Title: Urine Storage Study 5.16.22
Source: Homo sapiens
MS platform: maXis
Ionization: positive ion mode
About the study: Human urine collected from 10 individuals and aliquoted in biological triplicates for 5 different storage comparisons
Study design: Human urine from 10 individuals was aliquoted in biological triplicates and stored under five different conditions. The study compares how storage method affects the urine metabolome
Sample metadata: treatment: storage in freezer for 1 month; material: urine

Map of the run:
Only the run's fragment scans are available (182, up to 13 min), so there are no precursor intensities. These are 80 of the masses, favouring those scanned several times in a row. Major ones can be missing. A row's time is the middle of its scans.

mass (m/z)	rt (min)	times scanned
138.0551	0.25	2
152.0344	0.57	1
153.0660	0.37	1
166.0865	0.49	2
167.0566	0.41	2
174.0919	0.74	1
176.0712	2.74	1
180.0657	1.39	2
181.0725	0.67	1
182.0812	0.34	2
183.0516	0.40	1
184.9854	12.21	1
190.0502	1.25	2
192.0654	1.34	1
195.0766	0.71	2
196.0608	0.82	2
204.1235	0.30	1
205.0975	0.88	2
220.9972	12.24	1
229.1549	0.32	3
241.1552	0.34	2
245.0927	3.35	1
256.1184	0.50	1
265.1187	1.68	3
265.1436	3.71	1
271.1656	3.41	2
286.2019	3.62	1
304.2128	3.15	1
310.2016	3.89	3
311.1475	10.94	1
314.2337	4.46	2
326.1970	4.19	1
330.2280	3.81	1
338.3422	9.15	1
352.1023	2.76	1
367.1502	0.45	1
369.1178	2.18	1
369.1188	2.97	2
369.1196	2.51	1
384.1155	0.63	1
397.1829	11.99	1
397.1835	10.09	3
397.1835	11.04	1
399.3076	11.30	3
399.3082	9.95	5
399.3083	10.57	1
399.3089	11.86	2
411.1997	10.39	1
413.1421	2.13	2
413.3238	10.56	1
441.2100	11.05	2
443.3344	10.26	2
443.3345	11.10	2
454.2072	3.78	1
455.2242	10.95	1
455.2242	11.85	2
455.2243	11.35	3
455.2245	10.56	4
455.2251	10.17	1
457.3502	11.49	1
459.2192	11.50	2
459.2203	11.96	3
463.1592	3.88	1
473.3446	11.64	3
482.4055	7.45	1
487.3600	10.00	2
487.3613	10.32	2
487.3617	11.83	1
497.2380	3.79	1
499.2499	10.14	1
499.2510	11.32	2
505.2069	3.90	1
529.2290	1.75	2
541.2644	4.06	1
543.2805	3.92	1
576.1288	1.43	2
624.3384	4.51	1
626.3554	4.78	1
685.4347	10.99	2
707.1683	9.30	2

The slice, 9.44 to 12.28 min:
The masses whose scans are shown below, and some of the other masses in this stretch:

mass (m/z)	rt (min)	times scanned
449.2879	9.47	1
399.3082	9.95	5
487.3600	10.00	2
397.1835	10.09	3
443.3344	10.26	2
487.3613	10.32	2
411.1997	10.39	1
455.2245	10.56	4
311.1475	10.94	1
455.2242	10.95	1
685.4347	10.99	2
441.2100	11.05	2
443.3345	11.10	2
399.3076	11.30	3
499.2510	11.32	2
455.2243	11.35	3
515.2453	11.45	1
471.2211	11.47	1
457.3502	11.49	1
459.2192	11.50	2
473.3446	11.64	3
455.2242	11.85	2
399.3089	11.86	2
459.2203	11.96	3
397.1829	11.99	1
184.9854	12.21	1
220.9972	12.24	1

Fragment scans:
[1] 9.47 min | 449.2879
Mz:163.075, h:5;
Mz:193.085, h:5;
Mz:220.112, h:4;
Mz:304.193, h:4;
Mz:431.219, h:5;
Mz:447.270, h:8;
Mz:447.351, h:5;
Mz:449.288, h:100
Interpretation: Tentative composition C24H42NaO6+. Another ion of the same compound would help confirm this.

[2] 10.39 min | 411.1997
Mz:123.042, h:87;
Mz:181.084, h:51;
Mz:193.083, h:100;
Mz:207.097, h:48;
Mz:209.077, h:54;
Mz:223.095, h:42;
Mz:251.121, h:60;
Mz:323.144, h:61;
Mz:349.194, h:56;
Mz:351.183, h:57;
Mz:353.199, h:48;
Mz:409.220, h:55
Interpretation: Tentative composition C19H32NaO8+.

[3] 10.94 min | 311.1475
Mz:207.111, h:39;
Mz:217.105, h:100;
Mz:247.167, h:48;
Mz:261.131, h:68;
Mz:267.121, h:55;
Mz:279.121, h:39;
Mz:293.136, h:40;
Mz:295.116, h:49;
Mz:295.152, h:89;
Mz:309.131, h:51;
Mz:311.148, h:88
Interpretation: Tentative composition C14H24NaO6+. Estimated probability 0.72.
Peaks: m/z 217.105 C8H18NaO5+; m/z 261.131 C10H22NaO6+; m/z 267.121 C12H20NaO5+; m/z 279.121 C13H20NaO5+; m/z 293.136 C14H22NaO5+; m/z 295.116 C13H20NaO6+; m/z 311.148 precursor

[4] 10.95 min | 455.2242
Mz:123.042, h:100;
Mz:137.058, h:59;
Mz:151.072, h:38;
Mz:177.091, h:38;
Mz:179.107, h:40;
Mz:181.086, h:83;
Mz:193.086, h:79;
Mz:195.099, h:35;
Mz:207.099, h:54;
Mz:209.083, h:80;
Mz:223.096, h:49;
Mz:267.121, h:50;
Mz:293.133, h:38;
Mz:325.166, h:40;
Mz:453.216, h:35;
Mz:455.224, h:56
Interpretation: Tentative composition C23H31N6O2S+. A better scan would help confirm this. Estimated probability 0.65.
Peaks: m/z 193.086 C9H11N3O2+•; m/z 195.099 C7H11N6O+; m/z 207.099 C8H11N6O+; m/z 267.121 C18H19S+; m/z 293.133 C15H21N2O2S+; m/z 325.166 C18H21N4O2+; m/z 455.224 precursor

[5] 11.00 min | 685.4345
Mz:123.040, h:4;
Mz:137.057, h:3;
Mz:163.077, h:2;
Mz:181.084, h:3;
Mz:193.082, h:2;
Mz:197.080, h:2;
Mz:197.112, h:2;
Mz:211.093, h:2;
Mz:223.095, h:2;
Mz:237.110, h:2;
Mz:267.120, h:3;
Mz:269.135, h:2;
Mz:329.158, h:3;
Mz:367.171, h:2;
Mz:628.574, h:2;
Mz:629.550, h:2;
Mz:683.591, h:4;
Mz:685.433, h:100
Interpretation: Tentative composition C42H63NaO4P+. Another ion of the same compound would help confirm this.

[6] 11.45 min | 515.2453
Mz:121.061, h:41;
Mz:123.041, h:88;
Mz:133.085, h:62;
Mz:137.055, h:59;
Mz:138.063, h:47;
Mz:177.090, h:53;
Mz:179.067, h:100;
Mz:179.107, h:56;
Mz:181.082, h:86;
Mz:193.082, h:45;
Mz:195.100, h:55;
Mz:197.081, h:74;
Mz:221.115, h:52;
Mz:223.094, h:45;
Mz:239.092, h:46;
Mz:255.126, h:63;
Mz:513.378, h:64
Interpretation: Tentative composition C21H35N6O9+. This spectrum alone may not be enough to confirm it. Estimated probability 0.56.
Peaks: m/z 121.061 C3H9N2O3+; m/z 133.085 C6H13O3+; m/z 177.090 C9H11N3O+•; m/z 179.107 C11H15O2+; m/z 181.082 C5H13N2O5+; m/z 193.082 C6H13N2O5+; m/z 197.081 C10H13O4+; m/z 221.115 C9H13N6O+; m/z 239.092 C12H15O5+

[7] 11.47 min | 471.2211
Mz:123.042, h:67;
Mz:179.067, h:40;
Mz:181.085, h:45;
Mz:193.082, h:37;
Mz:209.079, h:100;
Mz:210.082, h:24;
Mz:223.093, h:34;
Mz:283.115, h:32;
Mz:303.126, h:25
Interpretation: No confident match or formula.

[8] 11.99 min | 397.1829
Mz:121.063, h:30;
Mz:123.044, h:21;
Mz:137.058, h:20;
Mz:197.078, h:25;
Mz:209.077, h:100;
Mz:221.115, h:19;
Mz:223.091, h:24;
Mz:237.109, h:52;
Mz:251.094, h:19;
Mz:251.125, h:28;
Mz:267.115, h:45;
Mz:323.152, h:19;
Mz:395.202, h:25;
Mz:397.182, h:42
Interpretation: The ion is C18H30NaO8+. A better scan would help confirm this.

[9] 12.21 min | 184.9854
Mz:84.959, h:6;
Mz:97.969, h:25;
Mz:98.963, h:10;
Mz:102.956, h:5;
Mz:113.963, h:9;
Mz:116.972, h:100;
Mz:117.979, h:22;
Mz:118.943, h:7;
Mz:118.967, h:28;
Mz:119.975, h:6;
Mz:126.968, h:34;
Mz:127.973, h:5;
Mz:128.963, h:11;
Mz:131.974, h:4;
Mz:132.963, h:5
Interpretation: Reads as inorganic or metal-containing ion. Estimated probability 0.80.

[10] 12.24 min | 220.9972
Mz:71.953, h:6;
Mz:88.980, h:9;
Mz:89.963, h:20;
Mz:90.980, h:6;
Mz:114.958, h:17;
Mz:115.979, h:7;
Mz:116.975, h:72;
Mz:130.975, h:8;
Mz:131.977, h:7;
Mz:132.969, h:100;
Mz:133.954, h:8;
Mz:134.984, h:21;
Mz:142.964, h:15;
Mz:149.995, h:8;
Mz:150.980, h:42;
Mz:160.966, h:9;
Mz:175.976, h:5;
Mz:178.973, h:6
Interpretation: Reads as inorganic or metal-containing ion. Estimated probability 0.80.

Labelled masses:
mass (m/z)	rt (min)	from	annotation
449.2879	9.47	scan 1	tentatively C24H42NaO6+
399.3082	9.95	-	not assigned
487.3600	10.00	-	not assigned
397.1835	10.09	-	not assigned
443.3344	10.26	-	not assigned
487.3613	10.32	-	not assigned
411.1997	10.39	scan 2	tentatively C19H32NaO8+
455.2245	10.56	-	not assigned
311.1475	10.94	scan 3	tentatively C14H24NaO6+
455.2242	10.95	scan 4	tentatively C23H31N6O2S+
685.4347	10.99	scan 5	tentatively C42H63NaO4P+
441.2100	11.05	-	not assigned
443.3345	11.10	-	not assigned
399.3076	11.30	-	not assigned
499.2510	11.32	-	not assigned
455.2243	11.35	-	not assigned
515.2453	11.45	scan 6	tentatively C21H35N6O9+
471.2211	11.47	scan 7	not assigned
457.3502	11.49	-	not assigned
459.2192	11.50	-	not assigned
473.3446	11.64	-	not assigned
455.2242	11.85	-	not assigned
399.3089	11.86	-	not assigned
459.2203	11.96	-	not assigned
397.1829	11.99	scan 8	probably C18H30NaO8+
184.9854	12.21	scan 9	probably an inorganic or metal-containing ion
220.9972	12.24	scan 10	probably an inorganic or metal-containing ion